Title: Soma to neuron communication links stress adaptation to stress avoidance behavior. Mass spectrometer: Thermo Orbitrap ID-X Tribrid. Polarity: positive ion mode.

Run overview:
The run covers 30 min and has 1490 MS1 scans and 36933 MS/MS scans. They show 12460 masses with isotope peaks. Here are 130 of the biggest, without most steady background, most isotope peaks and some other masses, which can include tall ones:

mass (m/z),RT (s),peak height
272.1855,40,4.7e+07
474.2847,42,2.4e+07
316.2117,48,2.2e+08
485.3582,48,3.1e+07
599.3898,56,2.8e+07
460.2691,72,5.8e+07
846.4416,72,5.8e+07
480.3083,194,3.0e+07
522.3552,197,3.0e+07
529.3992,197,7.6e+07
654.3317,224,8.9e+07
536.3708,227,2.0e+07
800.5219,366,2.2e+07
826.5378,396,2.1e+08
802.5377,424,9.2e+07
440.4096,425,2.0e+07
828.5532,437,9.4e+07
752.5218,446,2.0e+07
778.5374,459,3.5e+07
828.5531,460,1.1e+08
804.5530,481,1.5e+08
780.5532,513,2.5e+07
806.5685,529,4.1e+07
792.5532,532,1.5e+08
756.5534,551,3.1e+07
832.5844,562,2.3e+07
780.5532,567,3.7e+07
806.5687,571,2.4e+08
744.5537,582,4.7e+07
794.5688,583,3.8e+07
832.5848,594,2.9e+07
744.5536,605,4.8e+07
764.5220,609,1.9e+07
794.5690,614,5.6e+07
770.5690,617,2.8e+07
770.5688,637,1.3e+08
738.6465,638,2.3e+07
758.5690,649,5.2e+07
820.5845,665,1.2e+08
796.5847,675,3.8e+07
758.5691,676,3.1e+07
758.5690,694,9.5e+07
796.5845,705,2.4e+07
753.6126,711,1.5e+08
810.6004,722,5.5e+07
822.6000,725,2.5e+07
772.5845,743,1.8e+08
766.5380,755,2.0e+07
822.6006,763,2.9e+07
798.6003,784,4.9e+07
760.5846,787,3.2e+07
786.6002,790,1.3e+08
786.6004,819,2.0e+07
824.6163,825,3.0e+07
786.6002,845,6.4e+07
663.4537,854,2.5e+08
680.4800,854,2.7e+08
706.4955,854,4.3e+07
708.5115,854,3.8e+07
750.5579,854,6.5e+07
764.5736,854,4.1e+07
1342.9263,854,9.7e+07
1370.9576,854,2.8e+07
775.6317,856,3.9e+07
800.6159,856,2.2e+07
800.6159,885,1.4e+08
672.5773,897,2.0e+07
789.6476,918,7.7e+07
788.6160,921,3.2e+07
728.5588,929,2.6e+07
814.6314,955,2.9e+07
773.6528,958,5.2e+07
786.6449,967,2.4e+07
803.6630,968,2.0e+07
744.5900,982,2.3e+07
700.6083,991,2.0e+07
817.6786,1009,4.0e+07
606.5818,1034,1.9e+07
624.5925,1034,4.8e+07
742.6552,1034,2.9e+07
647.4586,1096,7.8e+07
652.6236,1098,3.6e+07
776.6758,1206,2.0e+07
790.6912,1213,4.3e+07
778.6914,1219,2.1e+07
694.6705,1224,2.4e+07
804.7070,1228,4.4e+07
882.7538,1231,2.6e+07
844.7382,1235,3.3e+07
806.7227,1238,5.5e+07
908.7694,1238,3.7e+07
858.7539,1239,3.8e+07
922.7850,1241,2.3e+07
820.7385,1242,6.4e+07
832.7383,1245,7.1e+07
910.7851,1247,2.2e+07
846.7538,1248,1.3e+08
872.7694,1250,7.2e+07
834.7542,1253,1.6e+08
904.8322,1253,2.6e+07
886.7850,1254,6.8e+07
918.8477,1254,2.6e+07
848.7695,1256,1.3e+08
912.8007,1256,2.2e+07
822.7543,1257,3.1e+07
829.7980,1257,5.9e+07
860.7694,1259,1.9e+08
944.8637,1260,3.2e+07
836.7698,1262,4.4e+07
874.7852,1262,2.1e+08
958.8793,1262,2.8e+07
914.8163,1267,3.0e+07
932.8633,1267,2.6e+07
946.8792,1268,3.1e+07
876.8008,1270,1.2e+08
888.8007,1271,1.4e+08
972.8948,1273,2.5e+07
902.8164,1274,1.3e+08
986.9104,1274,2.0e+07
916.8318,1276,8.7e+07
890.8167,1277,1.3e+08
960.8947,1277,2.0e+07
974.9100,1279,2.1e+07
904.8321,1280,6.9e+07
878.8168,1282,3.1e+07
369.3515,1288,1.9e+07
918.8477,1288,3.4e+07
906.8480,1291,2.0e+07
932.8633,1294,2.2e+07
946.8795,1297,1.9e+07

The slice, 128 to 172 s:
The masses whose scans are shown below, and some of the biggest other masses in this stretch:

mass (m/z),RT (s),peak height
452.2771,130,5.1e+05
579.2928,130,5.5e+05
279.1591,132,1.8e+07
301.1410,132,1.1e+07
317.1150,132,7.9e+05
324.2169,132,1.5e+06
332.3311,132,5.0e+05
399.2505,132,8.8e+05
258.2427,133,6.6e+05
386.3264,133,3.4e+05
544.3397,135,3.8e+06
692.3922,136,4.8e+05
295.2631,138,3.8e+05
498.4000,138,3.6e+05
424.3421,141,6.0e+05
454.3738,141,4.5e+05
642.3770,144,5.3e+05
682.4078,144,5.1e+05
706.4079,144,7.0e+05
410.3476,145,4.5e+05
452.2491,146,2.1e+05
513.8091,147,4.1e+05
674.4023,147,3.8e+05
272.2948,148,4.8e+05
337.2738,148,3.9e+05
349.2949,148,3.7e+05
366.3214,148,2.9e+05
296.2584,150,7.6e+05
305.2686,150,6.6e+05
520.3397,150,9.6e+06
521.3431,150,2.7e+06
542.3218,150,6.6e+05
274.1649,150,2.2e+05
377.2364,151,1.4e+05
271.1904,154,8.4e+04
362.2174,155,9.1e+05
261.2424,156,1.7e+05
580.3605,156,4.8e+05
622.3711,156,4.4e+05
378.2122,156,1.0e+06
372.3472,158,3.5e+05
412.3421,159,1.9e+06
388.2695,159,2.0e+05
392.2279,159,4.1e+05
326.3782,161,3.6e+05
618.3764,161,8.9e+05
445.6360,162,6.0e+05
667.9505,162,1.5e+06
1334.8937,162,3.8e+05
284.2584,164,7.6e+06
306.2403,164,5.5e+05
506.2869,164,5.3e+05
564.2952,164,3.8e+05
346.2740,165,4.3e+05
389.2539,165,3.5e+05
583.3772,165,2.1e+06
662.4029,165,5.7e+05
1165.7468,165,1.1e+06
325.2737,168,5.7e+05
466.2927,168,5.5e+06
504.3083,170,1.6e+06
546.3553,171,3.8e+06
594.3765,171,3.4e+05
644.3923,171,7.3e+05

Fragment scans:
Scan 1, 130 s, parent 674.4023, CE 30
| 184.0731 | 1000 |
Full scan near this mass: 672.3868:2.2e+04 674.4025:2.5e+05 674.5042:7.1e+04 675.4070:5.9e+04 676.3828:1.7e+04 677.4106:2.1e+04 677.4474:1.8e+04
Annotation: Probably PS 28:3, C34H60NO10P, as [M+H]+. (p = 0.73).
Peak formulas, by exact mass:
m/z 184.0731 C5H15NO4P+

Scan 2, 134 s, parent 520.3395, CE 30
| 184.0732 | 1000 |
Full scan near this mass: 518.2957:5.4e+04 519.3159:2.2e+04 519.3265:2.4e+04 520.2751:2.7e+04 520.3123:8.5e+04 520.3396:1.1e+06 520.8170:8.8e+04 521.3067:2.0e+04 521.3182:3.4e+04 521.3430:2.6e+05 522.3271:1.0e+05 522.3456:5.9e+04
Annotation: Probably LPC 18:2, C26H50NO7P, as [M+H]+. (p = 0.79).
Peak formulas, by exact mass:
m/z 184.0732 C5H15NO4P+

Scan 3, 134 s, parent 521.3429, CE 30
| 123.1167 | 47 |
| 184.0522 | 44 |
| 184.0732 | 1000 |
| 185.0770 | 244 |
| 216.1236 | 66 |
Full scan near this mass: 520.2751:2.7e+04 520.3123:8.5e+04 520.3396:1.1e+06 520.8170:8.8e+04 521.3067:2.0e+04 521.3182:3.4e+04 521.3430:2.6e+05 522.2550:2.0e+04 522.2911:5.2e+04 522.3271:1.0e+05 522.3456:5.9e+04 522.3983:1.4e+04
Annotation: Probably LPC 18:2, C26H50NO7P, as [M+H]+. What was isolated is the M+1 isotope of that ion. (p = 0.78)

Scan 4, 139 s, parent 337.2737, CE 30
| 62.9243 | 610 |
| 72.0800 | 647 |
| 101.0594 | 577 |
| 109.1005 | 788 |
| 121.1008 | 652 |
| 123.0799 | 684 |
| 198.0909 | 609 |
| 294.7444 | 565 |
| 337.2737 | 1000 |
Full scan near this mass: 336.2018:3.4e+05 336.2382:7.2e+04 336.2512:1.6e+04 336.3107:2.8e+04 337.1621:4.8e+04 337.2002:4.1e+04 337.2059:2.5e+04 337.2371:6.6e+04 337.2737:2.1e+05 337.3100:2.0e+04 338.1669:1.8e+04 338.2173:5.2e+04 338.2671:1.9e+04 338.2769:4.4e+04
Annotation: Tentative composition C21H37O3+. (p = 0.82).
Possible structures for C21H36O3 [M+H]+ (probability):
Plakortone C, CCC=CC(CC)CC(C)CC1(CC)CC2(CC)OC(=O)CC2O1: 16%
other: 84%
Peak formulas, by exact mass:
m/z 337.2737 precursor
m/z 123.0799 C8H11O+
m/z 121.1008 C9H13+
m/z 109.1005 C8H13+
m/z 101.0594 C5H9O2+

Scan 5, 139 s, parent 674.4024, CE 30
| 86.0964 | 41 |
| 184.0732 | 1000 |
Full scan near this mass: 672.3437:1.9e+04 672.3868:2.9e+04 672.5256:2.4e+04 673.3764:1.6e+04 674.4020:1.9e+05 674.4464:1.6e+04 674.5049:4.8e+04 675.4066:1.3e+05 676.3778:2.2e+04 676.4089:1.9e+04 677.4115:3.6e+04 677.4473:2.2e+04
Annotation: Probably PS 28:3, C34H60NO10P, as [M+H]+. (p = 0.73).
Peak formulas, by exact mass:
m/z 184.0732 C5H15NO4P+
m/z 86.0964 C5H12N+

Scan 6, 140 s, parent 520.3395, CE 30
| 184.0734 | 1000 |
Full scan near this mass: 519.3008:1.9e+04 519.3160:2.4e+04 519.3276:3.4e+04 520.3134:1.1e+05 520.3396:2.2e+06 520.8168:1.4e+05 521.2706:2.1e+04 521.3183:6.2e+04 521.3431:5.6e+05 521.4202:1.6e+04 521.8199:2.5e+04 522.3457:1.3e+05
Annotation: Probably LPC 18:2, C26H50NO7P, as [M+H]+. (p = 0.84).
Peak formulas, by exact mass:
m/z 184.0734 C5H15NO4P+

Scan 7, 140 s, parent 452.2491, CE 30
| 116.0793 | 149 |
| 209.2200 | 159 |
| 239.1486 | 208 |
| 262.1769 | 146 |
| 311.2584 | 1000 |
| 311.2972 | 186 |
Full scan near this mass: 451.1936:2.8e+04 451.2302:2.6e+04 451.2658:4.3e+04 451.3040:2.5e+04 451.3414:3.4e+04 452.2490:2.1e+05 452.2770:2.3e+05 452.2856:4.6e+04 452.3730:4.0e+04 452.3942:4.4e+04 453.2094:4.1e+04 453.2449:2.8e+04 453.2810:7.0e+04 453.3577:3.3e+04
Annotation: Candidate ion formulas, none certain: C20H38NO10+ 0.51. Assuming C20H38NO10+: assigned ions: 311.2584 C19H35O3+, 239.1486 C10H23O6+. The spectrum may be mixed.

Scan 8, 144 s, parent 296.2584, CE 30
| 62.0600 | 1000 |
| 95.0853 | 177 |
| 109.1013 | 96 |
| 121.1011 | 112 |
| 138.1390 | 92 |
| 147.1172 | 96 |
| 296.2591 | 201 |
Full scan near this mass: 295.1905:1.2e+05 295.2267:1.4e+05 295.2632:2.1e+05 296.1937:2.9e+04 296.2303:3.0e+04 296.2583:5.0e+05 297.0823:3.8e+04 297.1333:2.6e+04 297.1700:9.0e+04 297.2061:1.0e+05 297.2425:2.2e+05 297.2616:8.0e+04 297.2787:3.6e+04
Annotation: [M+H]+ of NAE 16:2, C18H33NO2 (rule-based lipid annotation). Double-bond position and branching are not determined.
Peak formulas, by exact mass:
m/z 296.2591 precursor
m/z 147.1172 C11H15+
m/z 121.1011 C9H13+
m/z 109.1013 C8H13+
m/z 95.0853 C7H11+
m/z 62.0600 C2H8NO+

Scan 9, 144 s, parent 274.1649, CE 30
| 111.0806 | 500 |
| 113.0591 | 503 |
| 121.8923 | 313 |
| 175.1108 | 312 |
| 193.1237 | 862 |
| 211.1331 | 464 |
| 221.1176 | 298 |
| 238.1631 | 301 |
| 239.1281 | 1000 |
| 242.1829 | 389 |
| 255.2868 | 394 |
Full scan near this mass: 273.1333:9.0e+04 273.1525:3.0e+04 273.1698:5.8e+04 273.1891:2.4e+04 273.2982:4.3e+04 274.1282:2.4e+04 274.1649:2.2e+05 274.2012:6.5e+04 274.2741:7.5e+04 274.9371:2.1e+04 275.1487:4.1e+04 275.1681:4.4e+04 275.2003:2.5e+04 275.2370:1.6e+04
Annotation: Ion C13H24NO5+, likely [M+NH4]+ of C13H20O5; structure open. (p = 0.94).
Peak formulas, by exact mass:
m/z 239.1281 C13H19O4+ (loss of H2O + NH3)
m/z 221.1176 C13H17O3+ (loss of 2 H2O + NH3)
m/z 211.1331 C12H19O3+ (loss of CH5NO2)
m/z 175.1108 C12H15O+
m/z 113.0591 C6H9O2+
m/z 111.0806 C7H11O+

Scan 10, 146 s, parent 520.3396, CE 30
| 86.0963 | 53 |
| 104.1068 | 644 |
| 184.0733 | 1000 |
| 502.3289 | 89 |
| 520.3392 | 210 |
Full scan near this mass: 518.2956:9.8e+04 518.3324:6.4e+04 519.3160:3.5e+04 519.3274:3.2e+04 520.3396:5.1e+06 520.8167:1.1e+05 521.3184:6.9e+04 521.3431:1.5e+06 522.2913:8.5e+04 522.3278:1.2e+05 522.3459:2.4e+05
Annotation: Fragments are those of a lysophosphatidylcholine. Mass fits LPC 18:2, C26H50NO7P, as [M+H]+. Double-bond position and branching are not determined.
Peak formulas, by exact mass:
m/z 520.3392 precursor
m/z 502.3289 C26H49NO6P+ (loss of H2O)
m/z 184.0733 C5H15NO4P+
m/z 104.1068 C5H14NO+
m/z 86.0963 C5H12N+

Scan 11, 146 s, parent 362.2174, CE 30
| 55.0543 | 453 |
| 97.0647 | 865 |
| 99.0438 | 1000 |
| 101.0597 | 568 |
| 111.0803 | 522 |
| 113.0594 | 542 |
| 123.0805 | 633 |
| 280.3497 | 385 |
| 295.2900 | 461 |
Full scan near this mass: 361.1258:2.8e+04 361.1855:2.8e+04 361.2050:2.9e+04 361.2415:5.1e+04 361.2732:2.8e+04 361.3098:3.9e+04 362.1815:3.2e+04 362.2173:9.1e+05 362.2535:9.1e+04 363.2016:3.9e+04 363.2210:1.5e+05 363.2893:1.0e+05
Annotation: Composition C17H32NO7+; not identified further. (p = 0.97).
Peak formulas, by exact mass:
m/z 123.0805 C8H11O+
m/z 113.0594 C6H9O2+
m/z 111.0803 C7H11O+
m/z 101.0597 C5H9O2+
m/z 99.0438 C5H7O2+
m/z 97.0647 C6H9O+
m/z 55.0543 C4H7+

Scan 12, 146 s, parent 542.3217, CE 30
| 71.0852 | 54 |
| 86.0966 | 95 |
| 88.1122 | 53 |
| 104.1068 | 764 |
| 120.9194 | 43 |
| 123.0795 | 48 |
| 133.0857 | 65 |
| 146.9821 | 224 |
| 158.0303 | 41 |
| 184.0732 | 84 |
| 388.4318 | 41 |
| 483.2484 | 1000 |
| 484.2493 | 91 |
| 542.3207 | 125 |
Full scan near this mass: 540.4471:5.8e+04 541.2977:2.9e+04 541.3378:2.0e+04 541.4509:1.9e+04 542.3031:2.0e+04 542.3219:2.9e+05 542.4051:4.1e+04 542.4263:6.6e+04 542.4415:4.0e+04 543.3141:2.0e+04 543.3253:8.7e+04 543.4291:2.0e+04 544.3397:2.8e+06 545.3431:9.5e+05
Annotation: This mass peaks at the same time as that of scan 2, and together they fit one molecule, C26H50NO7P, as [M+H]+ there and [M+Na]+ here. So this ion is probably C26H50NNaO7P+.
Peak formulas, by exact mass:
m/z 542.3207 precursor
m/z 483.2484 C23H41NaO7P+ (loss of C3H9N)
m/z 146.9821 C2H5NaO4P+
m/z 123.0795 C8H11O+
m/z 104.1068 C5H14NO+
m/z 88.1122 C5H14N+
m/z 86.0966 C5H12N+
m/z 71.0852 C5H11+

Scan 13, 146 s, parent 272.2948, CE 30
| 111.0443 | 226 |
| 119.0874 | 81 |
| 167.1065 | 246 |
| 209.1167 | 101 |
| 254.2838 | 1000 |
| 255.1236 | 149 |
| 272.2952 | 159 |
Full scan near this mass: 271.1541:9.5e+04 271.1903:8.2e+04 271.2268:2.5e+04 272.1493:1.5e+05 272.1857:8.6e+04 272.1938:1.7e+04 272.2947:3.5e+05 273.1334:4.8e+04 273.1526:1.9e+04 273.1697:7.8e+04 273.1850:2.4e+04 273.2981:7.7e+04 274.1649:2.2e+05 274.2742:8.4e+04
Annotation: Ion C17H38NO+, likely [M+H]+ of C17H37NO; structure open. (p = 0.97).
Peak formulas, by exact mass:
m/z 272.2952 precursor
m/z 254.2838 C17H36N+ (loss of H2O)

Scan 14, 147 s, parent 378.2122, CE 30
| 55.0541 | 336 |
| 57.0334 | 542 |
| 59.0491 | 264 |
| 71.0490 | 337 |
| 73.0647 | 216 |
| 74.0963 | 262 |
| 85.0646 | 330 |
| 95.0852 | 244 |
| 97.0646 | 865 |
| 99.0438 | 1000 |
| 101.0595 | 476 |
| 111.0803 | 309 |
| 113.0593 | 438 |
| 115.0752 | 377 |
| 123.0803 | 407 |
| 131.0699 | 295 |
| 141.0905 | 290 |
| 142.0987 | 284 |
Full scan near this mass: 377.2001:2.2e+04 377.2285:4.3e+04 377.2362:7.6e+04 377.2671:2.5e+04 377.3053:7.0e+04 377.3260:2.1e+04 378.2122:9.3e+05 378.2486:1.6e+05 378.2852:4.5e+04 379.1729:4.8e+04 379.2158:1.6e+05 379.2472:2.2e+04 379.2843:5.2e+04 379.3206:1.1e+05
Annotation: Tentative composition C17H32NO8+. (p = 0.57).
Peak formulas, by exact mass:
m/z 141.0905 C8H13O2+
m/z 131.0699 C6H11O3+
m/z 123.0803 C8H11O+
m/z 115.0752 C6H11O2+
m/z 113.0593 C6H9O2+
m/z 111.0803 C7H11O+
m/z 101.0595 C5H9O2+
m/z 99.0438 C5H7O2+
m/z 97.0646 C6H9O+
m/z 95.0852 C7H11+
m/z 85.0646 C5H9O+
m/z 74.0963 C4H12N+
m/z 73.0647 C4H9O+
m/z 71.0490 C4H7O+
m/z 59.0491 C3H7O+
m/z 57.0334 C3H5O+
m/z 55.0541 C4H7+

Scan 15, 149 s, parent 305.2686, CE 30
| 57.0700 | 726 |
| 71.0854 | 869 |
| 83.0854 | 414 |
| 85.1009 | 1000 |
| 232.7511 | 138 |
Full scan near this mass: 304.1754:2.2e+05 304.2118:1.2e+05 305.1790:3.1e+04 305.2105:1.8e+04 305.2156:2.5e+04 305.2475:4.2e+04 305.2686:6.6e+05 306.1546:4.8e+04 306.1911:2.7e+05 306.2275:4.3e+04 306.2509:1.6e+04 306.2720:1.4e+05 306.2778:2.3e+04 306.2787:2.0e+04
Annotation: Ion C17H37O4+, likely [M+H]+ of C17H36O4; structure open. (p = 0.95).
Peak formulas, by exact mass:
m/z 85.1009 C6H13+
m/z 83.0854 C6H11+
m/z 71.0854 C5H11+
m/z 57.0700 C4H9+

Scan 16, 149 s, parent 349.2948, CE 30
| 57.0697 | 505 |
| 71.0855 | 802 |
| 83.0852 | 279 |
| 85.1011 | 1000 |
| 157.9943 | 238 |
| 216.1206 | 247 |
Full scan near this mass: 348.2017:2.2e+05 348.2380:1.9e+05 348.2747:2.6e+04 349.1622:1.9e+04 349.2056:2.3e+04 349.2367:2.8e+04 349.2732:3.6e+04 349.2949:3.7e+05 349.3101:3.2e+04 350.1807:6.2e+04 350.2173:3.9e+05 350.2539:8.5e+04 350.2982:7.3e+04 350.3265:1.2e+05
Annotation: Ion C19H41O5+, likely [M+H]+ of C19H40O5; structure open. (p = 0.94).
Peak formulas, by exact mass:
m/z 85.1011 C6H13+
m/z 83.0852 C6H11+
m/z 71.0855 C5H11+
m/z 57.0697 C4H9+

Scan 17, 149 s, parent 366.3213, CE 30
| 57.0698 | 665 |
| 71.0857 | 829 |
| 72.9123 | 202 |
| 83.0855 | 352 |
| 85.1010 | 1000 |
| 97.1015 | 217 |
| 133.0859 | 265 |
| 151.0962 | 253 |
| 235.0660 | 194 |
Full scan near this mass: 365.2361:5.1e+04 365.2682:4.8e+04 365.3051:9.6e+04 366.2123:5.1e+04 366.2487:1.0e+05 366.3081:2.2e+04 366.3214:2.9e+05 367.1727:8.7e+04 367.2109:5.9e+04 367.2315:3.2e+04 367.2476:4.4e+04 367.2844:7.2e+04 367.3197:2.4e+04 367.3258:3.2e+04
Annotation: Elutes with scan 16, and together they fit one molecule, C19H40O5, as [M+H]+ there and [M+NH4]+ here. That would make the ion C19H44NO5+.
Possible structures for C19H40O5 [M+NH4]+ (probability):
2-[2-[2-(2-undecoxyethoxy)ethoxy]ethoxy]ethanol, CCCCCCCCCCCOCCOCCOCCOCCO: 11%
CCCCCCCCCCOCC(C)OCCOCCOCCO (in silico): 6%
2-[2-[2-[2-(3-methyldecoxy)ethoxy]ethoxy]ethoxy]ethanol, CCCCCCCC(C)CCOCCOCCOCCOCCO: 5%
2-[2-[2-[2-(4-methyldecoxy)ethoxy]ethoxy]ethoxy]ethanol, CCCCCCC(C)CCCOCCOCCOCCOCCO: 4%
other: 74%
Peak formulas, by exact mass:
m/z 151.0962 C6H15O4+
m/z 97.1015 C7H13+
m/z 85.1010 C6H13+
m/z 83.0855 C6H11+
m/z 71.0857 C5H11+
m/z 57.0698 C4H9+

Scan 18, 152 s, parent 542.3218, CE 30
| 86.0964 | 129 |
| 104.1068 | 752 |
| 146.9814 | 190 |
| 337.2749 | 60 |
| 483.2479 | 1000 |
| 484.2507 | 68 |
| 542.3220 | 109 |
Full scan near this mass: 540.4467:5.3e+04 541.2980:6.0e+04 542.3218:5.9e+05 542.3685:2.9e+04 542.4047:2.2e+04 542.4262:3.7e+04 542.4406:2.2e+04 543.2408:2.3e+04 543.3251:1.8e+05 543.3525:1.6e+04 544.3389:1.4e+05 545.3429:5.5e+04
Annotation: This mass peaks at the same time as that of scan 2, and the two masses fit one molecule, C26H50NO7P, as [M+H]+ there and [M+Na]+ here. That would make the ion C26H50NNaO7P+.
Peak formulas, by exact mass:
m/z 542.3220 precursor
m/z 483.2479 C23H41NaO7P+ (loss of C3H9N)
m/z 146.9814 C2H5NaO4P+
m/z 104.1068 C5H14NO+
m/z 86.0964 C5H12N+

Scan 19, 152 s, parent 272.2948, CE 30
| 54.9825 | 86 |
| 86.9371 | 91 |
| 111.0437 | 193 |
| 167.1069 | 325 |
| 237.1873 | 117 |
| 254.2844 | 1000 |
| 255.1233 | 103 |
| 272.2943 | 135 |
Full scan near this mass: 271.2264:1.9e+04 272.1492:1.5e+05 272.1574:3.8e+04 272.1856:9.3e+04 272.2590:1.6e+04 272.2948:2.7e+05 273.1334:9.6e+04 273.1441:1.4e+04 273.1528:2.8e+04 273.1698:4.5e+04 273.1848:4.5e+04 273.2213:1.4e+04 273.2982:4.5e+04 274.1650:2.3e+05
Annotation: Ion C17H38NO+, likely [M+H]+ of C17H37NO; structure open. (p = 0.96).
Peak formulas, by exact mass:
m/z 272.2943 precursor
m/z 254.2844 C17H36N+ (loss of H2O)

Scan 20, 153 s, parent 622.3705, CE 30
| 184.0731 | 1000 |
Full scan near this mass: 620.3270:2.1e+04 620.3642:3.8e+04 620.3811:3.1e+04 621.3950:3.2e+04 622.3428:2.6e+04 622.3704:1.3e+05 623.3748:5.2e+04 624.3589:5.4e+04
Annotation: Composition C30H57NO10P+; not identified further. (p = 0.97). Likely class: Glycerophospholipids.
Peak formulas, by exact mass:
m/z 184.0731 C5H15NO4P+

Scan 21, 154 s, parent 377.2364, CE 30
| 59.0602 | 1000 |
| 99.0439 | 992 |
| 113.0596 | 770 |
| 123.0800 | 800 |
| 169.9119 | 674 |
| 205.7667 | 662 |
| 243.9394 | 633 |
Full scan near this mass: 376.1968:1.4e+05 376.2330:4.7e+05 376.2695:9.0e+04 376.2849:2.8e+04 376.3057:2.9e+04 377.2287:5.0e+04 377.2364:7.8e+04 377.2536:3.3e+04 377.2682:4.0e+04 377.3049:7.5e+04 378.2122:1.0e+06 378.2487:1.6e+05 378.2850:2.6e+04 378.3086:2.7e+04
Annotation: Tentative composition C18H34NO7+. What was isolated is the M+1 isotope of that ion. The spectrum may be mixed.

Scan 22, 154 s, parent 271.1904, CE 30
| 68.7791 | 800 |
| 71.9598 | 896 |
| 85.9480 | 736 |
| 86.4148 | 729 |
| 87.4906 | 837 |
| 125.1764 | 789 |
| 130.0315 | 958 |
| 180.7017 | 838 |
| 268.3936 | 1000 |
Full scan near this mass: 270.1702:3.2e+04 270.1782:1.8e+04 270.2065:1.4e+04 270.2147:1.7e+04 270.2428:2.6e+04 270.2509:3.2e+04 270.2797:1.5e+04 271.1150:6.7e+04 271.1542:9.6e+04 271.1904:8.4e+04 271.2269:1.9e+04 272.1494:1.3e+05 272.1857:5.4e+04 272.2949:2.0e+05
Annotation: Tentative composition C15H27O4+. A better scan would help confirm this. Some main peaks are unassigned, so the spectrum may be mixed. The spectrum may be mixed.

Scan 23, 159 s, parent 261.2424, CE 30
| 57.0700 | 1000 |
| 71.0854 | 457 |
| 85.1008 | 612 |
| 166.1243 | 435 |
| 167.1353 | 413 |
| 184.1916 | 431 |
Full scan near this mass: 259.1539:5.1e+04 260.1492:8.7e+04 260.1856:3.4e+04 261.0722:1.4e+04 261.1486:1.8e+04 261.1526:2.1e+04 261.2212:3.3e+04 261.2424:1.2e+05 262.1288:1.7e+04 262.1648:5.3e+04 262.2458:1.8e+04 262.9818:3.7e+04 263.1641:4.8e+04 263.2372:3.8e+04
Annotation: Ion C15H33O3+, likely [M+H]+ of C15H32O3; structure open. (p = 0.92).
Peak formulas, by exact mass:
m/z 85.1008 C6H13+
m/z 71.0854 C5H11+
m/z 57.0700 C4H9+

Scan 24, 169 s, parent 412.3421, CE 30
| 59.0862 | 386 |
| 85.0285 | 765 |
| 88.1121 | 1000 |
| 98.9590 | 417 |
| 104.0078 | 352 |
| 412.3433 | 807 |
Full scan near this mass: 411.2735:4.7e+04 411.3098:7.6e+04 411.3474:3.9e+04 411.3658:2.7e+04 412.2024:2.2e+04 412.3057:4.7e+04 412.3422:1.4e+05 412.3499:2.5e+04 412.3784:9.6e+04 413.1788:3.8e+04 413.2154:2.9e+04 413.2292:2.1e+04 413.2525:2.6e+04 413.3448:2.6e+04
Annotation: Tentative composition C24H46NO4+. (p = 0.72) The spectrum may be mixed.
Peak formulas, by exact mass:
m/z 412.3433 precursor
m/z 88.1121 C5H14N+
m/z 85.0285 C4H5O2+
m/z 59.0862 C4H11+

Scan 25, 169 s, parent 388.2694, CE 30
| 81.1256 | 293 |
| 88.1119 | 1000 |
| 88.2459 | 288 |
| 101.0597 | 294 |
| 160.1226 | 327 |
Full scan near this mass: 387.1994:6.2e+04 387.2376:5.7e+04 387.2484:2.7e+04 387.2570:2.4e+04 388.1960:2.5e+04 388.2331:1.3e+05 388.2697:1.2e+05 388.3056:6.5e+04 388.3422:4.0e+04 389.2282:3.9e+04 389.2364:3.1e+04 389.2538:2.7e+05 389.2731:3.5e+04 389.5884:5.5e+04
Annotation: Tentative composition C20H38NO6+. A better scan would help confirm this. (p = 0.89) The spectrum may be mixed.
Peak formulas, by exact mass:
m/z 101.0597 C5H9O2+
m/z 88.1119 C5H14N+

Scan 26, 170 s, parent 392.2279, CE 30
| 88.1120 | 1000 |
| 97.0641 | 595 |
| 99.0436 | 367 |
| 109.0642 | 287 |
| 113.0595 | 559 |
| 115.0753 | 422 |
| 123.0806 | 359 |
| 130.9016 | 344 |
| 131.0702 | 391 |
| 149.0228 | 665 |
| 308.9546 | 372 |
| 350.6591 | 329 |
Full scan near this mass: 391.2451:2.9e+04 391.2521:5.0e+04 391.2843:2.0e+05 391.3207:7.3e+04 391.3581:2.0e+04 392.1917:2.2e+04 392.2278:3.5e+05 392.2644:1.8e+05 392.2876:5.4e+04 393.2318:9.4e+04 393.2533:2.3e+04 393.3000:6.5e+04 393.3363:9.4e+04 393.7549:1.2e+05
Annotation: Tentative composition C18H34NO8+. (p = 0.69).
Peak formulas, by exact mass:
m/z 149.0228 C8H5O3+
m/z 131.0702 C6H11O3+
m/z 123.0806 C8H11O+
m/z 115.0753 C6H11O2+
m/z 113.0595 C6H9O2+
m/z 109.0642 C7H9O+
m/z 99.0436 C5H7O2+
m/z 97.0641 C6H9O+

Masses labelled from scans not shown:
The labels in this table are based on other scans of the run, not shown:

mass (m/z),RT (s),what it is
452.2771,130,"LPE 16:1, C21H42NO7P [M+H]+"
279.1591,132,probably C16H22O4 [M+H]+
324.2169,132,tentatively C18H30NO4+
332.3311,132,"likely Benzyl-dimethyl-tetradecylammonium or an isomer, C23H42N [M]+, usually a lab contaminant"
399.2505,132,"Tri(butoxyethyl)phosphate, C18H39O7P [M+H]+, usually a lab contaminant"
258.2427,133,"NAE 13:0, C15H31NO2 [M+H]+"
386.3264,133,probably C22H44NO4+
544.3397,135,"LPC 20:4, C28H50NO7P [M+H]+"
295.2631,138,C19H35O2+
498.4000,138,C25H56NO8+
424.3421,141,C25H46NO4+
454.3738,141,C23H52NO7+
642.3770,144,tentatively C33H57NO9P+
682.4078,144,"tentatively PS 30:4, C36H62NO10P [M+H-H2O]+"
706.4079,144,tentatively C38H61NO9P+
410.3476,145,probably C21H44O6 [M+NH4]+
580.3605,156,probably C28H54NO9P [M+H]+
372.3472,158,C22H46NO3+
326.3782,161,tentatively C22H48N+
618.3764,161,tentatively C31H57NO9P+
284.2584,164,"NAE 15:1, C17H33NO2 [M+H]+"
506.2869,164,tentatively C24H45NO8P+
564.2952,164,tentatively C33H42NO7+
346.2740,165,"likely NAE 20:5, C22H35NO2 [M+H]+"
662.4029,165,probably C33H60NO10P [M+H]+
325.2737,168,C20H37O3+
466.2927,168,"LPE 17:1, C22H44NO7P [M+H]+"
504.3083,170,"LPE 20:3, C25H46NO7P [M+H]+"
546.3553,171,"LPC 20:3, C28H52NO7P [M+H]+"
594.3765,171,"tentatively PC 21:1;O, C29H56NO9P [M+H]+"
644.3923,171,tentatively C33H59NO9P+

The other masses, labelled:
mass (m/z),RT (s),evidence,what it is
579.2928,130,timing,probably [2M+Na]+ of the molecule that gives 279.1591 (C16H22O4)
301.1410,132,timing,probably [M+Na]+ of the molecule that gives 279.1591 (C16H22O4)
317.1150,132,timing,probably [M+K]+ of the molecule that gives 279.1591 (C16H22O4)
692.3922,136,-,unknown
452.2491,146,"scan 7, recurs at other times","unknown (perhaps background, or a peak's tail)"
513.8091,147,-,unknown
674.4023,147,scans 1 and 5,"likely PS 28:3, C34H60NO10P [M+H]+"
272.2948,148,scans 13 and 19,probably C17H37NO [M+H]+
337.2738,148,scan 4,tentatively C21H37O3+
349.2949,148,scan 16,probably C19H40O5 [M+H]+
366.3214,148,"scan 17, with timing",probably [M+NH4]+ of the molecule that gives 349.2949 (C19H40O5)
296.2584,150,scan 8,"NAE 16:2, C18H33NO2 [M+H]+"
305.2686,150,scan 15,probably C17H36O4 [M+H]+
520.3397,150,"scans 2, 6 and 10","likely LPC 18:2, C26H50NO7P [M+H]+"
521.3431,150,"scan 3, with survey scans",probably an isotope peak of 520.3397
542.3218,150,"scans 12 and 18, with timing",probably [M+Na]+ of the molecule that gives 520.3397 (likely LPC 18:2)
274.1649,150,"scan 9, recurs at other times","probably C13H20O5 [M+NH4]+ (perhaps background, or a peak's tail)"
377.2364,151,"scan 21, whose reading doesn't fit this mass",unknown
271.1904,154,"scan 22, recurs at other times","tentatively C15H27O4+ (the spectrum may be mixed) (perhaps background, or a peak's tail)"
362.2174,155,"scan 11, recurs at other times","C17H32NO7+ (perhaps background, or a peak's tail)"
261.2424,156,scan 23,probably C15H32O3 [M+H]+
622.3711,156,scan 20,C30H57NO10P+
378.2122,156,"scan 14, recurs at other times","tentatively C17H32NO8+ (perhaps background, or a peak's tail)"
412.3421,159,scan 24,tentatively C24H46NO4+ (the spectrum may be mixed)
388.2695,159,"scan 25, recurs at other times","tentatively C20H38NO6+ (the spectrum may be mixed) (perhaps background, or a peak's tail)"
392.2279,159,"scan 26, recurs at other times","tentatively C18H34NO8+ (perhaps background, or a peak's tail)"
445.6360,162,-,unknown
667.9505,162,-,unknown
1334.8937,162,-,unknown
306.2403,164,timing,probably [M+Na]+ of the molecule that gives 284.2584 (NAE 15:1)
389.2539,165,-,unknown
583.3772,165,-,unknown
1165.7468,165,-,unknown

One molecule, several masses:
- At 132 s, 4 masses probably come from one molecule, C16H22O4: 279.1591 [M+H]+, 301.1410 [M+Na]+, 317.1150 [M+K]+ and 579.2928 [2M+Na]+.
- At 148 s, 2 masses probably come from one molecule, C19H40O5: 349.2949 [M+H]+ and 366.3214 [M+NH4]+.
- At 150 s, 2 masses probably come from one molecule, likely LPC 18:2 (C26H50NO7P): 520.3397 [M+H]+ and 542.3218 [M+Na]+.
- At 164 s, 2 masses probably come from one molecule, NAE 15:1 (C17H33NO2): 284.2584 [M+H]+ and 306.2403 [M+Na]+.